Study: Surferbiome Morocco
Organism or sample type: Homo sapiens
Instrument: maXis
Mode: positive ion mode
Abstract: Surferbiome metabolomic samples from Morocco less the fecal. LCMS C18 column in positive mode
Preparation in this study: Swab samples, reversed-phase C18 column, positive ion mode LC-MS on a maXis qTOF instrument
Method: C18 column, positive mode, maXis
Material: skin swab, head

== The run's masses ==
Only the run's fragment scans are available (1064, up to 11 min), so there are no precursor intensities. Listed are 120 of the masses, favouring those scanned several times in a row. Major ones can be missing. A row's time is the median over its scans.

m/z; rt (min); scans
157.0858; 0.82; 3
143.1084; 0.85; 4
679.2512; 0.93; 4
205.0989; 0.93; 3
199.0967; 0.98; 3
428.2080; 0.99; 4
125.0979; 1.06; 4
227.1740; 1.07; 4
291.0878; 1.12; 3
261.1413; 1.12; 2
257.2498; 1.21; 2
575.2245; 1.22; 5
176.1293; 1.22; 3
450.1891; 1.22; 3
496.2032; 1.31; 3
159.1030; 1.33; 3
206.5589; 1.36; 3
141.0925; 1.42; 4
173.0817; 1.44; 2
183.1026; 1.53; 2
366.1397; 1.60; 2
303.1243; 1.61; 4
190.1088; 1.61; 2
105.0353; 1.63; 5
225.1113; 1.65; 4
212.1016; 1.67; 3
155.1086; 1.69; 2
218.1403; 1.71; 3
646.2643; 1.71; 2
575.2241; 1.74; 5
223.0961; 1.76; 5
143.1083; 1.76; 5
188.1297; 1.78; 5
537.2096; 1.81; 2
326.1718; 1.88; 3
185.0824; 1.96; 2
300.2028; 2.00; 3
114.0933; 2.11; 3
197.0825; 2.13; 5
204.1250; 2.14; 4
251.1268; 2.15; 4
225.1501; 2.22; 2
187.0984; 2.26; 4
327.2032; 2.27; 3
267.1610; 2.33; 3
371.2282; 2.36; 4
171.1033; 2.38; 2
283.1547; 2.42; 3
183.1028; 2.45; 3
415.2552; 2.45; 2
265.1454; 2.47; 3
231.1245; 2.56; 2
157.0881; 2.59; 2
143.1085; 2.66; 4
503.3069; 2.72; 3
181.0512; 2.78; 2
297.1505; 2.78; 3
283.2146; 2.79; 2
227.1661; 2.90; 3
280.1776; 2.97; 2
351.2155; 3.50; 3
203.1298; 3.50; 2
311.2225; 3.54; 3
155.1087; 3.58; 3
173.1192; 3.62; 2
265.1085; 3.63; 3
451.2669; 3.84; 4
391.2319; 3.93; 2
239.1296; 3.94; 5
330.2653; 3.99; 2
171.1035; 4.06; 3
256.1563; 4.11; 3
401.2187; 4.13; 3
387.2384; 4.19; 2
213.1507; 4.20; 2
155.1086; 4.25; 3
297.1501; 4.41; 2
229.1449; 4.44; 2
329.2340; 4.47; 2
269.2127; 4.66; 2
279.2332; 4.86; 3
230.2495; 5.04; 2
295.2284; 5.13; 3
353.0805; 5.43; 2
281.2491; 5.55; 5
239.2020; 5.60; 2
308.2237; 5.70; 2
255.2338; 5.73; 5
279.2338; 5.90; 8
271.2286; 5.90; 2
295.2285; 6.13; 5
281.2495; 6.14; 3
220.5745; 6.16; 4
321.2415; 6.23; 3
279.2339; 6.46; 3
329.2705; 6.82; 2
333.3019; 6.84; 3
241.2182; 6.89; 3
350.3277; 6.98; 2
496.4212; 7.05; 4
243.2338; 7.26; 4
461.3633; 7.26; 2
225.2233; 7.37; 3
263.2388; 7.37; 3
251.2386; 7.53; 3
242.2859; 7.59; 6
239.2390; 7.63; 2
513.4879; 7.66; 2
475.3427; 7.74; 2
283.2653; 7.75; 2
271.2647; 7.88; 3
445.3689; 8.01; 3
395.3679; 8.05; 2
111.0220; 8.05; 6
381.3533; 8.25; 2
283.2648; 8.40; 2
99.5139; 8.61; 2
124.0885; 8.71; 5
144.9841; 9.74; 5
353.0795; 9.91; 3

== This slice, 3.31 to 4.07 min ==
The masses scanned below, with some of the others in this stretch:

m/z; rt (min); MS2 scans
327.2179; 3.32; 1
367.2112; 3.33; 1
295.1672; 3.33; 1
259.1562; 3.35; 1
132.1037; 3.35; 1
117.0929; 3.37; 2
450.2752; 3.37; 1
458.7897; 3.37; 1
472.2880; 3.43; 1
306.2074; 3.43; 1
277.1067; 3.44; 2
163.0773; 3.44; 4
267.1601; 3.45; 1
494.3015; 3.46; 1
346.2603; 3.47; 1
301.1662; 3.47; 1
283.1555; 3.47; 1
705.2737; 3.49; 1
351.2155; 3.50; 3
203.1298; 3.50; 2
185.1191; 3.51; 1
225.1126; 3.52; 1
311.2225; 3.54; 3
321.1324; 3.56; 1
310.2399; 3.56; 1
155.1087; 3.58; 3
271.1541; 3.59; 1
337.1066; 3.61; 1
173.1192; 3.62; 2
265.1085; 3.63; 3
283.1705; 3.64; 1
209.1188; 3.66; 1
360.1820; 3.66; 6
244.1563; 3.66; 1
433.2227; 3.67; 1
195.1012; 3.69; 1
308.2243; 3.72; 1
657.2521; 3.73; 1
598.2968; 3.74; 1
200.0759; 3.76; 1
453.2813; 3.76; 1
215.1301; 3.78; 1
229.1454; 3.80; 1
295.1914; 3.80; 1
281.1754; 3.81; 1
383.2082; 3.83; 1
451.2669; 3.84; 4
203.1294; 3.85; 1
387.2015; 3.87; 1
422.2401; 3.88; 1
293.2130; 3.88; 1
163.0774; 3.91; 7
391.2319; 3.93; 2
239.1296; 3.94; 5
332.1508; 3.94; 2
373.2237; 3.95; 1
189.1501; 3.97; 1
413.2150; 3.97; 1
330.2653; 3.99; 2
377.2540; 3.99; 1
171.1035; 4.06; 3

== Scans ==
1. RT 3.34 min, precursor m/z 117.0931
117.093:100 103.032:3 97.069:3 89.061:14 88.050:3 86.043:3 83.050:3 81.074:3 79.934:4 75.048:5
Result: The ion is C6H13O2+. This scan alone may not settle the call.

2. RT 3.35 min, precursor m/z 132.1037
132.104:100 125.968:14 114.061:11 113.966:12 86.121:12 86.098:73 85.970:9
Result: Ion C6H14NO2+, likely [M+H]+ of C6H13NO2; structure open. Class: Carboxylic acids and derivatives. This scan alone may not settle the call.
Fragment ions:
132.104 C6H14NO2+ (precursor)
86.098 C5H12N+ (loss of CH2O2)
Structure candidates for C6H13NO2 [M+H]+, most likely first:
Leucine, CC(C)CC(N)C(=O)O (21%)
Isoleucine, CCC(C)C(N)C(=O)O (4%)
none of these (75%)

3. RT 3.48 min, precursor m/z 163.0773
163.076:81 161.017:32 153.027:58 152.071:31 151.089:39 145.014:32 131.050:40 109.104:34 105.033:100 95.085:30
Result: Tentative composition C10H11O2+. This scan alone may not settle the call.

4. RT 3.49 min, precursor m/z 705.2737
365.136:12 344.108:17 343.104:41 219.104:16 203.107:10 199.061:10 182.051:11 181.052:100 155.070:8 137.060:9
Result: Tentative composition C35H45O15+. This scan alone may not settle the call.
Fragment ions:
343.104 C15H19O9+
219.104 C13H15O3+
203.107 C13H15O2+
199.061 C9H11O5+
181.052 C9H9O4+
137.060 C8H9O2+

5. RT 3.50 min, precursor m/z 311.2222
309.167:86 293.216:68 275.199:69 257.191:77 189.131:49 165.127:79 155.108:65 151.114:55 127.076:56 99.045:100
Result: Tentative composition C18H31O4+. This scan alone may not settle the call.

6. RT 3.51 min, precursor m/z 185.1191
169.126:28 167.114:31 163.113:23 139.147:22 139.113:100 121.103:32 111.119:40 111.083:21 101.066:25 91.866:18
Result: The ion is C10H17O3+. Much of the strong signal is not assigned to this ion.

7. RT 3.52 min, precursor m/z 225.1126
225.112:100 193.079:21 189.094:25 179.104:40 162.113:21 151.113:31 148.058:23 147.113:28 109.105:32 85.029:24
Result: Tentative composition C12H17O4+. This scan alone may not settle the call. Much of the strong signal is not assigned to this ion.

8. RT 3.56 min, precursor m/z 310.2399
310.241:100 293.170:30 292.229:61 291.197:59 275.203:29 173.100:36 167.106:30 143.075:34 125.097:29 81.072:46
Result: Tentative composition C18H32NO3+.

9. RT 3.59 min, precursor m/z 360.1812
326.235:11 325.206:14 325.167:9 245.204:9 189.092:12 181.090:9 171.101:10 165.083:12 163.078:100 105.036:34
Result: Tentative composition C20H26NO5+. This scan alone may not settle the call.
Fragment ions:
189.092 C12H13O2+
163.078 C10H11O2+
105.036 C7H5O+

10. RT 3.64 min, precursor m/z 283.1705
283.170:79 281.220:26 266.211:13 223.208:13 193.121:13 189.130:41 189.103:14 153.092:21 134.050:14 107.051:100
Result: Tentative composition C19H23O2+.

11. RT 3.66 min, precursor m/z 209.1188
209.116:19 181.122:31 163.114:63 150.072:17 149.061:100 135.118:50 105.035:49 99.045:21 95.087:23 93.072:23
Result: The ion is C12H17O3+.
Fragment ions:
181.122 C11H17O2+ (loss of CO)
163.114 C11H15O+ (loss of CH2O2)
149.061 C9H9O2+ (loss of C3H8O)
135.118 C10H15+ (loss of C2H2O3)
105.035 C7H5O+
99.045 C5H7O2+
95.087 C7H11+
93.072 C7H9+

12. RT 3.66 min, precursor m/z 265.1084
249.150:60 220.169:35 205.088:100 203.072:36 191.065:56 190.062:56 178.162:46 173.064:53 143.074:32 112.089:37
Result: Tentative composition C14H17O5+. This scan alone may not settle the call. Much of the strong signal is not assigned to this ion.

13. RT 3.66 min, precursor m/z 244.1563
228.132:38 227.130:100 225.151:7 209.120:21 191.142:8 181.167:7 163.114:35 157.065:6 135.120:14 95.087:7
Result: The ion is C12H22NO4+.
Fragment ions:
227.130 C12H19O4+ (loss of NH3)
209.120 C12H17O3+ (loss of H2O + NH3)
163.114 C11H15O+
95.087 C7H11+

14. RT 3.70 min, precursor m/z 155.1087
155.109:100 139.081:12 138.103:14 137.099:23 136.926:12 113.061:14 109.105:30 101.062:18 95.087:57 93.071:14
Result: Ion C9H15O2+, likely [M+H]+ of C9H14O2; structure open.
Fragment ions:
155.109 C9H15O2+ (precursor)
137.099 C9H13O+ (loss of H2O)
113.061 C6H9O2+ (loss of C3H6)
101.062 C5H9O2+ (loss of C4H6)
95.087 C7H11+ (loss of C2H4O2)
93.071 C7H9+ (loss of C2H6O2)

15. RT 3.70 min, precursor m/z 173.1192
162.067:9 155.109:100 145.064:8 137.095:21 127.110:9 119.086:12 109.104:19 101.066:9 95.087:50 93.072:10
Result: Ion C9H17O3+, likely [M+H]+ of C9H16O3; structure open. This scan alone may not settle the call.
Fragment ions:
155.109 C9H15O2+ (loss of H2O)
119.086 C9H11+ (loss of 3 H2O)
109.104 C8H13+ (loss of CH2O2 + H2O)
95.087 C7H11+ (loss of C2H6O3)
Structure candidates for C9H16O3 [M+H]+, most likely first:
Hexacyclonate, O=C(O)CC1(CO)CCCCC1 (22%)
6-(2-hydroxybutyl)oxan-2-one, CCC(O)CC1CCCC(=O)O1 (8%)
FA 9:1+1O, O=CCCCCCCCC(=O)O (7%)
8-oxo-nonanoic acid, CC(=O)CCCCCCC(=O)O (6%)
none of these (57%)

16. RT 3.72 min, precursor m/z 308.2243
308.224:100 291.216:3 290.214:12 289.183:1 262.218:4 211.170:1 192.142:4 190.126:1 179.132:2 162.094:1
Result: Ion C18H30NO3+, likely [M+H]+ of C18H29NO3; structure open.
Fragment ions:
308.224 C18H30NO3+ (precursor)
290.214 C18H28NO2+ (loss of H2O)
262.218 C17H28NO+ (loss of CH2O2)
211.170 C13H23O2+ (loss of C5H7NO)
192.142 C12H18NO+
190.126 C12H16NO+
162.094 C10H12NO+
Structure candidates for C18H29NO3 [M+H]+, most likely first:
O=C(O)CC1(CN2CC3(CCCCC3)CC2=O)CCCCC1 (37%)
none of these (63%)

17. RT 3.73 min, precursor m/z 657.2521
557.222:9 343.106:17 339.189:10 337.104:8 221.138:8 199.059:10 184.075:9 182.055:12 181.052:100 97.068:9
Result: No formula scored well. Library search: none.

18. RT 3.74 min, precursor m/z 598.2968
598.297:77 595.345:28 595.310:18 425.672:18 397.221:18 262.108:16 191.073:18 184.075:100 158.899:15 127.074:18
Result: No formula scored well. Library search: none.

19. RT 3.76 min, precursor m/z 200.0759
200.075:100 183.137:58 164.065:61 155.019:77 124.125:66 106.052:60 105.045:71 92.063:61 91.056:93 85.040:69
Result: The ion is C9H14NO2S+. This scan alone may not settle the call. Much of the strong signal is not assigned to this ion.

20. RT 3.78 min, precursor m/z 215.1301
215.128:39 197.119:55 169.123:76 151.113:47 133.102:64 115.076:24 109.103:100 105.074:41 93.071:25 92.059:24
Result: Tentative composition C11H19O4+.
Fragment ions:
215.128 C11H19O4+ (precursor)
197.119 C11H17O3+ (loss of H2O)
169.123 C10H17O2+ (loss of CH2O2)
151.113 C10H15O+ (loss of CH2O2 + H2O)
133.102 C10H13+
115.076 C6H11O2+
109.103 C8H13+
93.071 C7H9+

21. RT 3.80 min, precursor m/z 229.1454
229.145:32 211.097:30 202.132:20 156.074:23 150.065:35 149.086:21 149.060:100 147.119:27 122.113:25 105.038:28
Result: Tentative composition C12H21O4+. Another ion of the same compound would help confirm this. Much of the strong signal is not assigned to this ion.

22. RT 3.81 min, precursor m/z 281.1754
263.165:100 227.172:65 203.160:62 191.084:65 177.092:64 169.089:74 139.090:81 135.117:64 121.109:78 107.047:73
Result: Tentative composition C16H25O4+. Much of the strong signal is not assigned to this ion.

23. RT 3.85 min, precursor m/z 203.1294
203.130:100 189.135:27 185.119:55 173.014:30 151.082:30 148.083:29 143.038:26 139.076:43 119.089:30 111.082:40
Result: Tentative composition C10H19O4+. Much of the strong signal is not assigned to this ion.

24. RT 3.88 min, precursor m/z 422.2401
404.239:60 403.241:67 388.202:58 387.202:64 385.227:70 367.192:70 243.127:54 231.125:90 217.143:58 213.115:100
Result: Tentative composition C19H36NO9+. Another ion of the same compound would help confirm this.
Fragment ions:
388.202 C18H30NO8+
387.202 C19H31O8+ (loss of H2O + NH3)
243.127 C12H19O5+
231.125 C11H19O5+
217.143 C11H21O4+
213.115 C11H17O4+

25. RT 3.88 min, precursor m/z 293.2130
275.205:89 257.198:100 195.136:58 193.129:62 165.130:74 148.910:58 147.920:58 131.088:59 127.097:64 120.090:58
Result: Tentative composition C18H29O3+. Much of the strong signal is not assigned to this ion.

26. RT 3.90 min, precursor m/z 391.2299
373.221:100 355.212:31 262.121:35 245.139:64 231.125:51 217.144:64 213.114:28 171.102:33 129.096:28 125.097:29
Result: Losses from the precursor: H2O to 373.221. No formula scored well. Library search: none.

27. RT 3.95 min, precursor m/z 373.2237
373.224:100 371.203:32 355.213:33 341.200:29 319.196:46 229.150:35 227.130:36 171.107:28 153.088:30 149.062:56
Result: The ion is C19H33O7+. Another ion of the same compound would help confirm this. Much of the strong signal is not assigned to this ion.

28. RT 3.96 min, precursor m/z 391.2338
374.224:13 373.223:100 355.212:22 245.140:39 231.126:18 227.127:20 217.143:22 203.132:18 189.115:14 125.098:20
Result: Tentative composition C19H35O8+.
Fragment ions:
373.223 C19H33O7+ (loss of H2O)
355.212 C19H31O6+ (loss of 2 H2O)
245.140 C12H21O5+
231.126 C11H19O5+
217.143 C11H21O4+
189.115 C9H17O4+
125.098 C8H13O+

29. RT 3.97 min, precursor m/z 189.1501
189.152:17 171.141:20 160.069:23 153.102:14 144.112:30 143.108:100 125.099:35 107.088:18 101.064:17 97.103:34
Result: Ion C10H21O3+, likely [M+H]+ of C10H20O3; structure open. This scan alone may not settle the call.
Fragment ions:
189.152 C10H21O3+ (precursor)
171.141 C10H19O2+ (loss of H2O)
143.108 C8H15O2+ (loss of C2H6O)
125.099 C8H13O+
97.103 C7H13+ (loss of C3H8O3)
Structure candidates for C10H20O3 [M+H]+, most likely first:
r-ethyl-3-hydroxyoctanoate, CCCCCC(O)CC(=O)OCC (15%)
ethyl 5-hydroxyoctanoate, CCCC(O)CCCC(=O)OCC (3%)
none of these (82%)

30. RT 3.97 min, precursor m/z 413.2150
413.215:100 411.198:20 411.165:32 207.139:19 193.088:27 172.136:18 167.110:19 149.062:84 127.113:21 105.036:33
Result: The ion is C19H34NaO8+. Another ion of the same compound would help confirm this.

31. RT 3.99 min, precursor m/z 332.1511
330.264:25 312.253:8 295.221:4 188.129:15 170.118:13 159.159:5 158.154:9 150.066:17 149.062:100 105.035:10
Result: Tentative composition C18H22NO5+.
Fragment ions:
170.118 C9H16NO2+
149.062 C9H9O2+
105.035 C7H5O+
Structure candidates for C18H18O5 [M+NH4]+, most likely first:
Diethylene glycol dibenzoate, O=C(OCCOCCOC(=O)c1ccccc1)c1ccccc1 (15%)
none of these (85%)

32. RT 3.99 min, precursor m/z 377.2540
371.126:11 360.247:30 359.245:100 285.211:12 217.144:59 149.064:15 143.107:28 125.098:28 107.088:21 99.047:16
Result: Tentative composition C19H37O7+.
Fragment ions:
359.245 C19H35O6+ (loss of H2O)
285.211 C16H29O4+ (loss of C3H8O3)
217.144 C11H21O4+
143.107 C8H15O2+
125.098 C8H13O+
107.088 C8H11+

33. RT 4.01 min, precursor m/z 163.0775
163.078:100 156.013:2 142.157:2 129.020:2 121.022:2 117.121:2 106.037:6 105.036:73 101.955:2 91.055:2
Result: The ion is C10H11O2+. This scan alone may not settle the call.
Fragment ions:
163.078 C10H11O2+ (precursor)
105.036 C7H5O+ (loss of C3H6O)
Structure candidates for C10H10O2 [M+H]+, most likely first:
Benzoylacetone, CC(=O)CC(=O)c1ccccc1 (26%)
Allyl benzoate, C=CCOC(=O)c1ccccc1 (13%)
none of these (61%)

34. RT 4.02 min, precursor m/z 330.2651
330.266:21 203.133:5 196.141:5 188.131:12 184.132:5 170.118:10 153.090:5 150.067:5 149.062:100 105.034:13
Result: Tentative composition C18H36NO4+.
Fragment ions:
330.266 C18H36NO4+ (precursor)
188.131 C9H18NO3+
170.118 C9H16NO2+
149.062 C9H9O2+
105.034 C7H5O+

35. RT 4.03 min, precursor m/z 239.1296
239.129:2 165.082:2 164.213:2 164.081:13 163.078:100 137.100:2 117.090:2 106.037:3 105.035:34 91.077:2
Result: Ion C13H19O4+, likely [M+H]+ of C13H18O4; structure open. Class: Benzene and substituted derivatives. This scan alone may not settle the call.
Fragment ions:
239.129 C13H19O4+ (precursor)
163.078 C10H11O2+ (loss of C3H8O2)
105.035 C7H5O+
Structure candidates for C13H18O4 [M+H]+, most likely first:
1-(2-hydroxypropoxy)propan-2-yl benzoate, CC(O)COCC(C)OC(=O)c1ccccc1 (17%)
1-(1-hydroxypropan-2-yloxy)propan-2-yl benzoate, CC(CO)OCC(C)OC(=O)c1ccccc1 (8%)
2-(2-hydroxypropoxy)propyl benzoate, CC(O)COC(C)COC(=O)c1ccccc1 (8%)
3-(3-hydroxypropoxy)propyl benzoate, O=C(OCCCOCCCO)c1ccccc1 (5%)
2-(1-hydroxypropan-2-yloxy)propyl benzoate, CC(CO)OC(C)COC(=O)c1ccccc1 (4%)
none of these (58%)

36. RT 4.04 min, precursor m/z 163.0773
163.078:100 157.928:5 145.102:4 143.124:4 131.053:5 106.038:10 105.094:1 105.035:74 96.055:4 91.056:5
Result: The ion is C10H11O2+. This scan alone may not settle the call.
Fragment ions:
163.078 C10H11O2+ (precursor)
105.035 C7H5O+ (loss of C3H6O)
91.056 C7H7+ (loss of C3H4O2)
Structure candidates for C10H10O2 [M+H]+, most likely first:
Benzoylacetone, CC(=O)CC(=O)c1ccccc1 (26%)
Allyl benzoate, C=CCOC(=O)c1ccccc1 (13%)
none of these (61%)

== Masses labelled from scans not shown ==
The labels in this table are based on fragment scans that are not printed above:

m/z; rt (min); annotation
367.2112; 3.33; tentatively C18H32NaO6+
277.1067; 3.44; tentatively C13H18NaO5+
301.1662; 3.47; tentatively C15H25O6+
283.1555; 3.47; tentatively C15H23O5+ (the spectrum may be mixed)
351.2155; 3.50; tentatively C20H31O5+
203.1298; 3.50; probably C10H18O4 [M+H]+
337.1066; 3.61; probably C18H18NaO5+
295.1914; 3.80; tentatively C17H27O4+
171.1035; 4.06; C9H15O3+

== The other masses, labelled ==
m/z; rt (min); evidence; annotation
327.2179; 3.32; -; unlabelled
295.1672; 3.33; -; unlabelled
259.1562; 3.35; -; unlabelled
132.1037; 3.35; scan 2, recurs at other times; probably C6H13NO2 [M+H]+ (perhaps background, or a peak's tail)
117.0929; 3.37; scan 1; probably C6H13O2+
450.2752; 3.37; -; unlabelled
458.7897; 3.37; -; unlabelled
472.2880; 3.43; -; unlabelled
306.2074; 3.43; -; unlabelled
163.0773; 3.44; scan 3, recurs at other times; tentatively C10H11O2+ (perhaps background, or a peak's tail)
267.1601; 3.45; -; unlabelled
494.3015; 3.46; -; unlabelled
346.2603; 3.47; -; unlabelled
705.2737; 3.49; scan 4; tentatively C35H45O15+
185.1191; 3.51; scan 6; probably C10H17O3+ (the spectrum may be mixed)
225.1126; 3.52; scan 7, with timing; tentatively C12H17O4+ (the spectrum may be mixed), though it may just be [M+Na]+ of the molecule that gives 203.1298 (C10H18O4)
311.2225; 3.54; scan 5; tentatively C18H31O4+
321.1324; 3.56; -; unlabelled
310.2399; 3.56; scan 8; tentatively C18H32NO3+
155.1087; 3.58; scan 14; probably C9H14O2 [M+H]+
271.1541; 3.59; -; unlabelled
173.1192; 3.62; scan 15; probably C9H16O3 [M+H]+
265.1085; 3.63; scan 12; tentatively C14H17O5+ (the spectrum may be mixed)
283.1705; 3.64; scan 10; tentatively C19H23O2+
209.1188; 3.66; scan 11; C12H17O3+
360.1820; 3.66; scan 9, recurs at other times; tentatively C20H26NO5+ (perhaps background, or a peak's tail)
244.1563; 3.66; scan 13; C12H22NO4+
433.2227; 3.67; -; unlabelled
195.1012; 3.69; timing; probably [M+Na]+ of the molecule that gives 173.1192 (C9H16O3)
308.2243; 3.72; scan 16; probably C18H29NO3 [M+H]+
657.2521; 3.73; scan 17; unlabelled
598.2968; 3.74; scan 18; unlabelled
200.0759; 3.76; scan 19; probably C9H14NO2S+ (the spectrum may be mixed)
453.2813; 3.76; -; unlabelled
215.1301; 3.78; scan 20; tentatively C11H19O4+
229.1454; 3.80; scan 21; tentatively C12H21O4+ (the spectrum may be mixed)
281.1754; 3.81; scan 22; tentatively C16H25O4+ (the spectrum may be mixed)
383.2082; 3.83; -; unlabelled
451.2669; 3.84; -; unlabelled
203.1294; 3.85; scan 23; tentatively C10H19O4+ (the spectrum may be mixed)
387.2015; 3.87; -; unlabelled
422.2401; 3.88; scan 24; tentatively C19H36NO9+
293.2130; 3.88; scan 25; tentatively C18H29O3+ (the spectrum may be mixed)
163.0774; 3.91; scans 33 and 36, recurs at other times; probably C10H11O2+ (perhaps background, or a peak's tail)
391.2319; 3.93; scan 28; tentatively C19H35O8+
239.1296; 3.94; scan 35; probably C13H18O4 [M+H]+
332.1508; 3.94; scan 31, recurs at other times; tentatively C18H22NO5+ (perhaps background, or a peak's tail)
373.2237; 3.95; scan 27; probably C19H33O7+ (the spectrum may be mixed)
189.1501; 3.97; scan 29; probably C10H20O3 [M+H]+
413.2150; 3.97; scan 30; probably C19H34NaO8+
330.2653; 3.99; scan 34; tentatively C18H36NO4+
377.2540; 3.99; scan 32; tentatively C19H37O7+

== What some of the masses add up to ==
- At 3.62 min, 2 masses probably come from one molecule, C9H16O3: 173.1192 [M+H]+ and 195.1012 [M+Na]+.